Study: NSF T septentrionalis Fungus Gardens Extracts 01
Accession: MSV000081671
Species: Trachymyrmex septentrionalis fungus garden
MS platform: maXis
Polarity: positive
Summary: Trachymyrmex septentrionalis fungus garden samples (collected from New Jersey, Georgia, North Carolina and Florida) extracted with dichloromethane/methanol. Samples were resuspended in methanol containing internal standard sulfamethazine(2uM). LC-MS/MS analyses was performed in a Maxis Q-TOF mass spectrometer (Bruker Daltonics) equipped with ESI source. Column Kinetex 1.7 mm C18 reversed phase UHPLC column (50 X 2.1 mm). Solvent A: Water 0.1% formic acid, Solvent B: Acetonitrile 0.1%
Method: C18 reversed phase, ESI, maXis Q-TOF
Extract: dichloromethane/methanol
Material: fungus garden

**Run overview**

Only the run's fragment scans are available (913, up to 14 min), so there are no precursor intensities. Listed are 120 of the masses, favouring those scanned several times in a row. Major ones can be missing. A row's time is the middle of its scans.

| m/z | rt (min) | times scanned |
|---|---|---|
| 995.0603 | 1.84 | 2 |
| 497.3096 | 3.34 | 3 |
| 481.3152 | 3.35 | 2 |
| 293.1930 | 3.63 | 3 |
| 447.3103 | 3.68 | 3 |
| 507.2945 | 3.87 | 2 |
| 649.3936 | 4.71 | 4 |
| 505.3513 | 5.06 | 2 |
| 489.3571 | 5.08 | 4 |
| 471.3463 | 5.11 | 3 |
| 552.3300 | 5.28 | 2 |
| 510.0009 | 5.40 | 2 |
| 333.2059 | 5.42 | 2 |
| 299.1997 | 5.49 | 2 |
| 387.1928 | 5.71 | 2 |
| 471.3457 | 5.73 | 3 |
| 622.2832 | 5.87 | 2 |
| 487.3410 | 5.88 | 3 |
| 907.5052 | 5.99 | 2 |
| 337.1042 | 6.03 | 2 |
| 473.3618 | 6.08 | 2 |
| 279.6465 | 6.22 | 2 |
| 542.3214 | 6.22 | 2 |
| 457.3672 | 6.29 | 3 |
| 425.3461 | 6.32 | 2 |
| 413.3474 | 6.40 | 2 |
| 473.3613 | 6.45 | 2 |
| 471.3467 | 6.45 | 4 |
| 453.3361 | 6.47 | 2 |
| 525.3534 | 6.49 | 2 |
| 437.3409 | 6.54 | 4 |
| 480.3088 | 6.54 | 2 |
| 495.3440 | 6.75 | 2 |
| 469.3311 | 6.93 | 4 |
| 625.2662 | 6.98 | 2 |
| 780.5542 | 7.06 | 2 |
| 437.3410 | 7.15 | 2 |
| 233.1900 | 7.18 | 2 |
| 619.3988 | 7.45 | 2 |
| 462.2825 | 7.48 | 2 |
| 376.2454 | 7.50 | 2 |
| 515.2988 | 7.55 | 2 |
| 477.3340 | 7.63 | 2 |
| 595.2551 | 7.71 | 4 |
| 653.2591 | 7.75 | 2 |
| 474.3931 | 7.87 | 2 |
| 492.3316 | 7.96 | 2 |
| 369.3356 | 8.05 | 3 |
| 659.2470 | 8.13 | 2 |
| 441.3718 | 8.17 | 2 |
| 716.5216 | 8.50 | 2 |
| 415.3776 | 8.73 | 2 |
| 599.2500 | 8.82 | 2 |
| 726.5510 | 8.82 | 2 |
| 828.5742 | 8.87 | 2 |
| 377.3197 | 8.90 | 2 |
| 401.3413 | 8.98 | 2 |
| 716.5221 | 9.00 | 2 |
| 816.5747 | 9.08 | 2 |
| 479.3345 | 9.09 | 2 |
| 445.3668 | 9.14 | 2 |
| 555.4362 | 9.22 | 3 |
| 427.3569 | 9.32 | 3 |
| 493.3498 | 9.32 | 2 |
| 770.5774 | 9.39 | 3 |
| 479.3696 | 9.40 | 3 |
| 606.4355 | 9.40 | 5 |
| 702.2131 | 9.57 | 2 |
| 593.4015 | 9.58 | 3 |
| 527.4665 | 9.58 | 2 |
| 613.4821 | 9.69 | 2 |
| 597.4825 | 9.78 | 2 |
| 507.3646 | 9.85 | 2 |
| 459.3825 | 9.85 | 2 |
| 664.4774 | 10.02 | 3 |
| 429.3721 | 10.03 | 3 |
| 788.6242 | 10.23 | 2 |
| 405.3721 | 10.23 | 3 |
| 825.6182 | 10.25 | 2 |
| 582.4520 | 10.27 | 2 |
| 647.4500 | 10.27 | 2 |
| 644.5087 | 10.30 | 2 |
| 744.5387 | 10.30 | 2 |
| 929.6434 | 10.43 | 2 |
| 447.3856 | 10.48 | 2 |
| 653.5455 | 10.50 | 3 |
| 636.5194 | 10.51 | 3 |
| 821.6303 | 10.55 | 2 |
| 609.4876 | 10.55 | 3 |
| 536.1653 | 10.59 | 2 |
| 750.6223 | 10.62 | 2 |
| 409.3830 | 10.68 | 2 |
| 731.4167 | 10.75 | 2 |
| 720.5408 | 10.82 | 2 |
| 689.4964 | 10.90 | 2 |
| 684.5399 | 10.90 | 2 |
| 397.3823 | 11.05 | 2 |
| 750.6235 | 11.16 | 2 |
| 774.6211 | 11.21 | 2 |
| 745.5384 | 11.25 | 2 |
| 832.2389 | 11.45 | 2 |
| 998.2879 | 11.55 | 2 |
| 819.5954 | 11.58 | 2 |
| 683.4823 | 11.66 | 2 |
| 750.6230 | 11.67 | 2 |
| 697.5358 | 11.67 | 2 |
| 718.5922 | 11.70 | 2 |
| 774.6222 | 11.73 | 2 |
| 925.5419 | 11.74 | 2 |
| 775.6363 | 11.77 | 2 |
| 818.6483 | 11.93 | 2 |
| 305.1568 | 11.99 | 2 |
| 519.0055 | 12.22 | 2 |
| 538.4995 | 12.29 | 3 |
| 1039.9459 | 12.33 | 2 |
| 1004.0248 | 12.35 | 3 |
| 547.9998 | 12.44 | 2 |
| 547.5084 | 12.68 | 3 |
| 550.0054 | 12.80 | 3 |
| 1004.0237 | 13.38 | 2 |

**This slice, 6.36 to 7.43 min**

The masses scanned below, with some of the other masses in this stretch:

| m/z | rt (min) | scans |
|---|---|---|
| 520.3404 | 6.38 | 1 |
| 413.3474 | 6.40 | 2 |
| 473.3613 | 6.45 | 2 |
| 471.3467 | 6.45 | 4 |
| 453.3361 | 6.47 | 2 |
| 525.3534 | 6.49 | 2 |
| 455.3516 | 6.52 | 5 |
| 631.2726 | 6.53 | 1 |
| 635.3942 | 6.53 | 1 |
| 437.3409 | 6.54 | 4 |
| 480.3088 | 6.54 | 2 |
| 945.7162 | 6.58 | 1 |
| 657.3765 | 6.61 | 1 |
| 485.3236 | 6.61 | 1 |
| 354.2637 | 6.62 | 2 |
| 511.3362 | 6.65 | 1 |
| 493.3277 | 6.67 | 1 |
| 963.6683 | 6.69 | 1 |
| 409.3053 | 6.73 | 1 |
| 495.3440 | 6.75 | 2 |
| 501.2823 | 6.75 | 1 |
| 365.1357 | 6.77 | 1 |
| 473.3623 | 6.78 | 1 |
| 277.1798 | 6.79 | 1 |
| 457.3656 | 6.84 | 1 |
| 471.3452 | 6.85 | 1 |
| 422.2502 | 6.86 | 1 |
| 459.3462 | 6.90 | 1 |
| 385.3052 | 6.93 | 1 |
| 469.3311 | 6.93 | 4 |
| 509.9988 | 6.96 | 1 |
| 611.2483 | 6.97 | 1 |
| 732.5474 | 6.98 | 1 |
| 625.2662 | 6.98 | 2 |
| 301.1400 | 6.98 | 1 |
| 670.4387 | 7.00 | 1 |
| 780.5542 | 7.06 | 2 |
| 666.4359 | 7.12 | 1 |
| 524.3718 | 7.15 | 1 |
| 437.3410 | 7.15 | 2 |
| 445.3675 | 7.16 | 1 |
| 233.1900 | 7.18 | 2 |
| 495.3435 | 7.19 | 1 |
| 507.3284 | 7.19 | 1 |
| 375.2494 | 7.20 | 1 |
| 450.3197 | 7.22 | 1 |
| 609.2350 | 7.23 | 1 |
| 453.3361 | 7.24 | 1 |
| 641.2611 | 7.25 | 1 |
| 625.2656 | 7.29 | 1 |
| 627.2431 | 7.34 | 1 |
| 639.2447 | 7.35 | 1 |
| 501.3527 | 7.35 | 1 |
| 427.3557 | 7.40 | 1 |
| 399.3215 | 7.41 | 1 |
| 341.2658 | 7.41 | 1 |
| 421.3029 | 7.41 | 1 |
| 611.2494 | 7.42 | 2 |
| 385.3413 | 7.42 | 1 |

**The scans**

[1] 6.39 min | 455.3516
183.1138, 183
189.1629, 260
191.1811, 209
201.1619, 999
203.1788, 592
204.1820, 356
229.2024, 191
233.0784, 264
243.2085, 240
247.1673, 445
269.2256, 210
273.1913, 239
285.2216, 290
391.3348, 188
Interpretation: Composition C30H47O3+; not identified further.

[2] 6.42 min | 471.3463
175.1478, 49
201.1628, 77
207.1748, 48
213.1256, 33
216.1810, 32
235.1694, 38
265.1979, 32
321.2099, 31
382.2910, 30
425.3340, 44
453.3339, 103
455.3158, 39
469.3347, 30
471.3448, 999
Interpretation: Composition C30H47O4+; not identified further.

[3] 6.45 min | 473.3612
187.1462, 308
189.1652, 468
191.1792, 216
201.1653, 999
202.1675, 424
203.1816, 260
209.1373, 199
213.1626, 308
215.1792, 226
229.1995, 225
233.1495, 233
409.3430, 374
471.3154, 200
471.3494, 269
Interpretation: Ion formula probably C30H49O4+.

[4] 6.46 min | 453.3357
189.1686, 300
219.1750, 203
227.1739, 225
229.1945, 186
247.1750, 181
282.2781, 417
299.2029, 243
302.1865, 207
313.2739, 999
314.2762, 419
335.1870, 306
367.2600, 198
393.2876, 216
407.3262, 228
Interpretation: Composition C30H45O3+; not identified further.

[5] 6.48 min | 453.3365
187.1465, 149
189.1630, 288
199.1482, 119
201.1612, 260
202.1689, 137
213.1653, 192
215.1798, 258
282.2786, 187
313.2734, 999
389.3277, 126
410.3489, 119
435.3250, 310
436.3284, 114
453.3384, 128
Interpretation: Composition C30H45O3+; not identified further. Confidence 0.99.
Chance of each structure: euscaphic acid, CC1CCC2(C(=O)O)CCC3(C)C(=CCC4C5(C)CC(O)C(O)C(C)(C)C5CCC43C)C2C1(C)O as [M+H-2H2O]+: 0.19; Sculponeatic acid, CC1(C)C=C(CO)C2(C)C1CCC1(C)C2CC=C2C3C(O)C(C)(C)CCC3(C(=O)O)CCC21C as [M+H-H2O]+: 0.09; other: 0.72
Assigned peaks: 453.3384 C30H45O3+ precursor; 435.3250 C30H43O2+ (H2O lost); 313.2734 C19H37O3+; 215.1798 C16H23+; 199.1482 C15H19+; 189.1630 C14H21+

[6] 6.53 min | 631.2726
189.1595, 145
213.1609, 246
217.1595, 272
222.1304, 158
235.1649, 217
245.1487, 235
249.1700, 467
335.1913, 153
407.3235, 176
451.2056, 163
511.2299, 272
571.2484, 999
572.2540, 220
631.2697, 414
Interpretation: Ion formula probably C31H44NaO12+. This scan alone may not settle the call.

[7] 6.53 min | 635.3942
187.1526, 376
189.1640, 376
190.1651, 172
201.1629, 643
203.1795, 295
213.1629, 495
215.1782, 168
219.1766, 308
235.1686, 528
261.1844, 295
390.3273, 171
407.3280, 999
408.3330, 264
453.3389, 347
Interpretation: Ion formula probably C39H55O7+. Confidence 0.84.
Chance of each structure for C39H54O7 [M+H]+: 3-O-Coumaroylasiatic acid, CC1CCC2(C(=O)O)CCC3(C)C(=CCC4C5(C)CC(O)C(OC(=O)C=Cc6ccc(O)cc6)C(C)(CO)C5CCC43C)C2C1C: 0.06; 3-O-Coumaroylarjunolic acid, CC1(C)CCC2(C(=O)O)CCC3(C)C(=CCC4C5(C)CC(O)C(OC(=O)C=Cc6ccc(O)cc6)C(C)(CO)C5CCC43C)C2C1: 0.04; other: 0.90
Assigned peaks: 390.3273 C29H42+•; 261.1844 C17H25O2+; 235.1686 C15H23O2+; 213.1629 C16H21+; 203.1795 C15H23+; 201.1629 C15H21+; 189.1640 C14H21+

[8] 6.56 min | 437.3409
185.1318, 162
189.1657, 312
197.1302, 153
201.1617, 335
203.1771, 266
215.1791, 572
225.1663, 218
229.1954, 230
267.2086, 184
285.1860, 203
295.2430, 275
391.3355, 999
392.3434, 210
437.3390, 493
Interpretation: Composition C30H45O2+; not identified further. Confidence 0.97.
Assigned peaks: 437.3390 C30H45O2+ precursor; 392.3434 C29H44+•; 391.3355 C29H43+ (CH2O2 lost); 295.2430 C22H31+; 285.1860 C19H25O2+; 229.1954 C17H25+; 215.1791 C16H23+; 185.1318 C14H17+

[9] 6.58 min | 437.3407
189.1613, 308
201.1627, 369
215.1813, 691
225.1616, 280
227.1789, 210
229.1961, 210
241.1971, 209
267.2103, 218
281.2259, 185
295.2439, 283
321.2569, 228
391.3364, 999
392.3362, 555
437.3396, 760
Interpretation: Composition C30H45O2+; not identified further. This scan alone may not settle the call.

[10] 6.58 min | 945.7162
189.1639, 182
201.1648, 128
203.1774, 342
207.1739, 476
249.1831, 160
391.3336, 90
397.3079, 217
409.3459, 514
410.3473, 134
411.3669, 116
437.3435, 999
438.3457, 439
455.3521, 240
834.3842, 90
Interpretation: Composition C60H97O8+; not identified further. This scan alone may not settle the call.

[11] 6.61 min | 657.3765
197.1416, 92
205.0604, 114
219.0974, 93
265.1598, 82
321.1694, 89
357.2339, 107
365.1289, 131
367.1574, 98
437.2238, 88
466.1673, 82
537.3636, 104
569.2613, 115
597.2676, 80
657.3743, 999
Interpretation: Ion formula probably C39H54NaO7+. This ion alone may not settle the call.

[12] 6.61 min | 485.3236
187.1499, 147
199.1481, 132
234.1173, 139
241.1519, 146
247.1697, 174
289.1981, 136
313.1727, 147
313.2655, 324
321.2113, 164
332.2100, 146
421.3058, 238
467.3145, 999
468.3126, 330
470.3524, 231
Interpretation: Ion formula probably C30H45O5+. This scan alone may not settle the call. Much of the strong signal is not assigned to this ion.

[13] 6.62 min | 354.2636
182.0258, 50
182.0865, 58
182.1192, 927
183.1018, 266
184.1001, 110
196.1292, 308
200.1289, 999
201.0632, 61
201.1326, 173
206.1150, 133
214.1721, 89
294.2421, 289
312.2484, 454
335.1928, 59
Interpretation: Ion formula probably C20H36NO4+. This scan alone may not settle the call.

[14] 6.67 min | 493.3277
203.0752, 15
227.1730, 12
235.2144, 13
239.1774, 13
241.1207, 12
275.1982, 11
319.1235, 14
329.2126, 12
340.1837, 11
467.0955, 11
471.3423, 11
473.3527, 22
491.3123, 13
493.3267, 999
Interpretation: Ion formula probably C30H46NaO4+. This scan alone may not settle the call.

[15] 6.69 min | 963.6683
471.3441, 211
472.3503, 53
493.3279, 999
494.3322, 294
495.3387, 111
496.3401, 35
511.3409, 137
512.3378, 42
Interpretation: Composition C60H92NaO8+; not identified further. Confidence 0.98. Class: Prenol lipids.
Assigned peaks: 493.3279 C30H46NaO4+

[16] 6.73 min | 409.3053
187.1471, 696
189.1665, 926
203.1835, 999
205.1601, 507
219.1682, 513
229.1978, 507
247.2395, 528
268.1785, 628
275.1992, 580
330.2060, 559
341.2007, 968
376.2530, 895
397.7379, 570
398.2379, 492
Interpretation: Ion formula probably C23H41N2O4+. Much of the strong signal is not assigned to this ion.

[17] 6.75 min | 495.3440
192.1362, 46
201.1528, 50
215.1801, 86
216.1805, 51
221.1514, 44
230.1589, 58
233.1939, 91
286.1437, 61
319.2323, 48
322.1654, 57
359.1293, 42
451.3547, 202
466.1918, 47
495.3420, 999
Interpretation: Ion C30H48NaO4+, likely [M+Na]+ of C30H48O4; structure open.

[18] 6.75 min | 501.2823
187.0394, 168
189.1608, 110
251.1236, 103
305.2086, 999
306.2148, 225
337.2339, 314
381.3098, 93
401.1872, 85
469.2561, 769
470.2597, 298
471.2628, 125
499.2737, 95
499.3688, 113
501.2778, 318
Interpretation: Ion formula probably C27H42NaO7+. Confidence 0.54.
Assigned peaks: 469.2561 C26H38NaO6+ (CH4O lost); 337.2339 C18H34NaO4+; 305.2086 C17H30NaO3+; 187.0394 C11H7O3+

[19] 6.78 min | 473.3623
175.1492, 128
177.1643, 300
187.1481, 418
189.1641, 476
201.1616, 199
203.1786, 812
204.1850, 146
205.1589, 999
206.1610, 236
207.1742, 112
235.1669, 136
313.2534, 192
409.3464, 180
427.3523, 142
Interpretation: Comes out with scan 17, and the two masses fit one molecule, C30H48O4, as [M+Na]+ there and [M+H]+ here. Tentatively Maslinic acid, CC1(C)CCC2(C(=O)O)CCC3(C)C(=CCC4C5(C)CC(O)C(O)C(C)(C)C5CCC43C)C2C1 or a related isomer (C30H48O4, [M+H]+). Confidence 0.55. Class: Prenol lipids.
Assigned peaks: 409.3464 C29H45O+ (CH2O2 + H2O lost); 313.2534 C22H33O+; 207.1742 C14H23O+; 205.1589 C14H21O+; 203.1786 C15H23+; 189.1641 C14H21+; 187.1481 C14H19+; 177.1643 C13H21+

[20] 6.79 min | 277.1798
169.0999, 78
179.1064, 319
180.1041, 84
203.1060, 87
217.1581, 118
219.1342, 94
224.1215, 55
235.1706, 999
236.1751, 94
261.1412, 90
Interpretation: Ion formula probably C17H25O3+. This scan alone may not settle the call.

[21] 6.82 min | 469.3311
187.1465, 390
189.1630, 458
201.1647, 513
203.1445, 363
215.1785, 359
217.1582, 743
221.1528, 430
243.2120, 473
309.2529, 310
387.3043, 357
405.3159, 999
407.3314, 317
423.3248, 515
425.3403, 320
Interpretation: Composition C30H45O4+; not identified further. Confidence 1.00. Class: Prenol lipids.
Assigned peaks: 425.3403 C29H45O2+ (CO2 lost); 423.3248 C29H43O2+ (CH2O2 lost); 407.3314 C29H43O+ (CH2O3 lost); 405.3159 C29H41O+ (CH2O2 + H2O lost); 387.3043 C29H39+; 221.1528 C14H21O2+; 217.1582 C15H21O+; 215.1785 C16H23+; 189.1630 C14H21+

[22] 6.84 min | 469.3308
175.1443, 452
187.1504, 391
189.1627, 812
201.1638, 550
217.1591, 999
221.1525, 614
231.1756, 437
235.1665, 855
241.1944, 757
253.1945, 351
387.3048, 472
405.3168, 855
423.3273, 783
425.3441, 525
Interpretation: Composition C30H45O4+; not identified further. Confidence 0.99.
Assigned peaks: 423.3273 C29H43O2+ (CH2O2 lost); 405.3168 C29H41O+ (CH2O2 + H2O lost); 387.3048 C29H39+; 253.1945 C19H25+; 241.1944 C18H25+; 221.1525 C14H21O2+; 217.1591 C15H21O+; 201.1638 C15H21+; 189.1627 C14H21+

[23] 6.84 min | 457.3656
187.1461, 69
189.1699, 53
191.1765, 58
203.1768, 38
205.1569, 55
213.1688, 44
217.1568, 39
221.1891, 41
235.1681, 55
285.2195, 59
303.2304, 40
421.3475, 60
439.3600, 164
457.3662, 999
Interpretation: Ion formula probably C30H49O3+.

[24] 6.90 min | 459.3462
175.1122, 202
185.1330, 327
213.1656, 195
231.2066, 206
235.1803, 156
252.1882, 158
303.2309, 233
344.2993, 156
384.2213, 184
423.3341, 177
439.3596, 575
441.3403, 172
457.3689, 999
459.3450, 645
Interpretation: Ion formula probably C29H47O4+. Much of the strong signal is not assigned to this ion.

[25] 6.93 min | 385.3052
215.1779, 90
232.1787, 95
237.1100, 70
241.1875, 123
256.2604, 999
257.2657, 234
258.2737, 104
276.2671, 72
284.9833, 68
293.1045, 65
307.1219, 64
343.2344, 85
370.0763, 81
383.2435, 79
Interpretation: Ion formula probably C21H41N2O4+. This scan alone may not settle the call.

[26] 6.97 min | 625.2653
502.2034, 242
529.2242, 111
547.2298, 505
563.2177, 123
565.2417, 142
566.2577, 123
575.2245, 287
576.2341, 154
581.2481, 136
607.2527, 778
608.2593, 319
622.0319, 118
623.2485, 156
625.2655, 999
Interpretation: Ion formula probably C35H37N4O7+. Confidence 0.80.
Assigned peaks: 625.2655 C35H37N4O7+ precursor; 607.2527 C35H35N4O6+ (H2O lost); 576.2341 C34H32N4O5+•; 565.2417 C33H33N4O5+ (C2H4O2 lost); 563.2177 C34H31N2O6+ (CH6N2O lost); 547.2298 C30H33N3O7+•; 529.2242 C33H29N4O3+

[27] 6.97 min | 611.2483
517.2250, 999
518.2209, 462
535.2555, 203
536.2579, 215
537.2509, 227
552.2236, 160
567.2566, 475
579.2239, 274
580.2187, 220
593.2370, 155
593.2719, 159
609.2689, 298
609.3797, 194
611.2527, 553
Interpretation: Ion formula probably C34H35N4O7+.

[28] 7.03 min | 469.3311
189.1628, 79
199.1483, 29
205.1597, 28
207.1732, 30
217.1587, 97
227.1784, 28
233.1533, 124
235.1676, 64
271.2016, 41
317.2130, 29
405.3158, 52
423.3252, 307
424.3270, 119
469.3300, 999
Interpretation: Composition C30H45O4+; not identified further. Confidence 1.00.
Assigned peaks: 469.3300 C30H45O4+ precursor; 423.3252 C29H43O2+ (CH2O2 lost); 405.3158 C29H41O+ (CH2O2 + H2O lost); 233.1533 C15H21O2+; 227.1784 C17H23+; 217.1587 C15H21O+; 207.1732 C14H23O+; 199.1483 C15H19+; 189.1628 C14H21+

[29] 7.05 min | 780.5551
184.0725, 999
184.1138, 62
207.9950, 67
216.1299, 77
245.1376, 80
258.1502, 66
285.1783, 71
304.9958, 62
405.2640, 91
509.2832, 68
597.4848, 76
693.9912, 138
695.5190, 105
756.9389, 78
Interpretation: Fragments are those of a phosphatidylcholine. Mass fits PC 36:5, C44H78NO8P, as [M+H]+.
Assigned peaks: 405.2640 C24H37O5+; 245.1376 C12H21O5+; 184.0725 C5H15NO4P+

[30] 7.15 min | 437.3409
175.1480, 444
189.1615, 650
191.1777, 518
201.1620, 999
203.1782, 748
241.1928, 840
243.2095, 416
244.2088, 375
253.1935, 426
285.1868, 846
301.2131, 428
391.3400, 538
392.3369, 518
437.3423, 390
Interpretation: Ion formula probably C30H45O2+.

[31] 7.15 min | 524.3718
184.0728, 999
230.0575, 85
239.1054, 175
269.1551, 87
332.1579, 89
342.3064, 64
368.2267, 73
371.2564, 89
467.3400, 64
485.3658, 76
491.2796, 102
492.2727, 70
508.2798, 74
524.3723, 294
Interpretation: Composition C26H55NO7P+; not identified further. Confidence 0.91. Class: Glycerophospholipids.
Assigned peaks: 524.3723 C26H55NO7P+ precursor; 371.2564 C17H40O6P+; 230.0575 C9H13NO4P+; 184.0728 C5H15NO4P+

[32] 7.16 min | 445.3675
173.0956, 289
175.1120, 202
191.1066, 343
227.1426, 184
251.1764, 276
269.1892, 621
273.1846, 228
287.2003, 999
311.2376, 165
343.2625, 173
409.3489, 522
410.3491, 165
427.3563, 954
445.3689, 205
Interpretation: Ion C29H49O3+, likely [M+H]+ of C29H48O3; structure open. Confidence 0.93. Class: Steroids and steroid derivatives.
Assigned peaks: 445.3689 C29H49O3+ precursor; 427.3563 C29H47O2+ (H2O lost); 343.2625 C23H35O2+; 287.2003 C19H27O2+; 273.1846 C18H25O2+; 227.1426 C16H19O+; 191.1066 C12H15O2+; 175.1120 C12H15O+; 173.0956 C12H13O+

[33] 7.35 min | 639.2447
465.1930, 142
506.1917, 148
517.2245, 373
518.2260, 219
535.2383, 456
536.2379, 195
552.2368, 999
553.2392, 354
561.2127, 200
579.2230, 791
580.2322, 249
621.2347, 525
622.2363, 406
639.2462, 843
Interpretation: Ion C35H35N4O8+, likely [M+H]+ of C35H34N4O8; structure open. Confidence 0.93. Class: Tetrapyrroles and derivatives.
Assigned peaks: 639.2462 C35H35N4O8+ precursor; 621.2347 C35H33N4O7+ (H2O lost); 579.2230 C33H31N4O6+ (C2H4O2 lost); 561.2127 C33H29N4O5+ (C2H6O3 lost); 552.2368 C34H34NO6+ (CHN3O2 lost); 518.2260 C29H32N3O6+; 506.1917 C27H28N3O7+

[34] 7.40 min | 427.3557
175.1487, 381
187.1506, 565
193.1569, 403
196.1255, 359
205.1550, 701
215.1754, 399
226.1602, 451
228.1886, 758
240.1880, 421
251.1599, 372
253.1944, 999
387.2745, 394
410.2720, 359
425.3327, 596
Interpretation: Ion formula probably C29H47O2+. Much of the strong signal is not assigned to this ion.

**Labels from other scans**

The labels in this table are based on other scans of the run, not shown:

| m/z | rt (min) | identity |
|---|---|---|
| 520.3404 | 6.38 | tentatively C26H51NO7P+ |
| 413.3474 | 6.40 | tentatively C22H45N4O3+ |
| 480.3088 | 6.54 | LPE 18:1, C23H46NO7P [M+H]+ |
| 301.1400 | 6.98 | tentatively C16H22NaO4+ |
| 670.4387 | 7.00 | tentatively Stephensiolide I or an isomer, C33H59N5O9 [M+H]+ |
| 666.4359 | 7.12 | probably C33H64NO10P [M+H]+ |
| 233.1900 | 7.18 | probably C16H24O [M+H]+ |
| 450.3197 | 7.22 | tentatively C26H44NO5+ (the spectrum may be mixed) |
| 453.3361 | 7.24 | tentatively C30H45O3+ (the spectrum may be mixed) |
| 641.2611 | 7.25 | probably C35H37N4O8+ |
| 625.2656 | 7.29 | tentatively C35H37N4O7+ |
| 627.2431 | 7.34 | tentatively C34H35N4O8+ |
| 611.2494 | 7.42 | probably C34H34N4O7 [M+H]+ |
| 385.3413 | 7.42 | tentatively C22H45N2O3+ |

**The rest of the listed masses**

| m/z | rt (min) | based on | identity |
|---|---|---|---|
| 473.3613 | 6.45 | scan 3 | tentatively C30H49O4+ |
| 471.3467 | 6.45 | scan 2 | probably C30H47O4+ |
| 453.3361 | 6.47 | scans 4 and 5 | probably C30H45O3+ |
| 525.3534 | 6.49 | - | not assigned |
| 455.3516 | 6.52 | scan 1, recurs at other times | probably C30H47O3+ (perhaps background, or a peak's tail) |
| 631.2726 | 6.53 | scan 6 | tentatively C31H44NaO12+ |
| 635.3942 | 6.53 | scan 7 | tentatively C39H55O7+ |
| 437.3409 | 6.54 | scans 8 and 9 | C30H45O2+ |
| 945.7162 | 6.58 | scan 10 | probably C60H97O8+ |
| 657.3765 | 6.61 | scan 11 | tentatively C39H54NaO7+ |
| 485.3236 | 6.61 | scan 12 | tentatively C30H45O5+ (the spectrum may be mixed) |
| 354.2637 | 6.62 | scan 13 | tentatively C20H36NO4+ |
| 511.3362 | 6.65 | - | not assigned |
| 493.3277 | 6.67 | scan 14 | tentatively C30H46NaO4+ |
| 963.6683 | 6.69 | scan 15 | C60H92NaO8+ |
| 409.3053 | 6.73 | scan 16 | tentatively C23H41N2O4+ (the spectrum may be mixed) |
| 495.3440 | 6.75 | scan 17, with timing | probably [M+Na]+ of the molecule that gives 473.3623 (tentatively Maslinic acid or an isomer) |
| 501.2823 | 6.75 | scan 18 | tentatively C27H42NaO7+ |
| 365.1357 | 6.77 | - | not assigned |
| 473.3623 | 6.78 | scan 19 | tentatively Maslinic acid or an isomer, C30H48O4 [M+H]+ |
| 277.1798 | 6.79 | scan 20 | tentatively C17H25O3+ |
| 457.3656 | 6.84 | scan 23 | tentatively C30H49O3+ |
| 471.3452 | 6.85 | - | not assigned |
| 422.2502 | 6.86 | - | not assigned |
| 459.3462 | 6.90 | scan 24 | tentatively C29H47O4+ (the spectrum may be mixed) |
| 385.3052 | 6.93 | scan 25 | tentatively C21H41N2O4+ |
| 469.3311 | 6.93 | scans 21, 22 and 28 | C30H45O4+ |
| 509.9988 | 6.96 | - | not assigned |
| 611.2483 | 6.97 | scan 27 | tentatively C34H35N4O7+ |
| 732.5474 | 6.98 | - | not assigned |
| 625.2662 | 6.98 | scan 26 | tentatively C35H37N4O7+ |
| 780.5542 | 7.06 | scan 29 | PC 36:5, C44H78NO8P [M+H]+ |
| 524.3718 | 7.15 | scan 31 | C26H55NO7P+ |
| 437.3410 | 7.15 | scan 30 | tentatively C30H45O2+ |
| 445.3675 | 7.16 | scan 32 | probably C29H48O3 [M+H]+ |
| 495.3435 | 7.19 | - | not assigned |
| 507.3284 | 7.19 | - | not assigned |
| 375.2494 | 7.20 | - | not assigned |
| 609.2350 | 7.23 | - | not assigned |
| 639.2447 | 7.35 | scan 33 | probably C35H34N4O8 [M+H]+ |
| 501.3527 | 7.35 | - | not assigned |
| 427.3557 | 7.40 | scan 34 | tentatively C29H47O2+ (the spectrum may be mixed) |
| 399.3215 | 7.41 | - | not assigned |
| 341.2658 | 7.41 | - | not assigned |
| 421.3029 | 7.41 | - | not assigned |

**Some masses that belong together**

- At 6.78 min, 2 masses probably come from one molecule, tentatively Maslinic acid or an isomer (C30H48O4): 473.3623 [M+H]+ and 495.3440 [M+Na]+.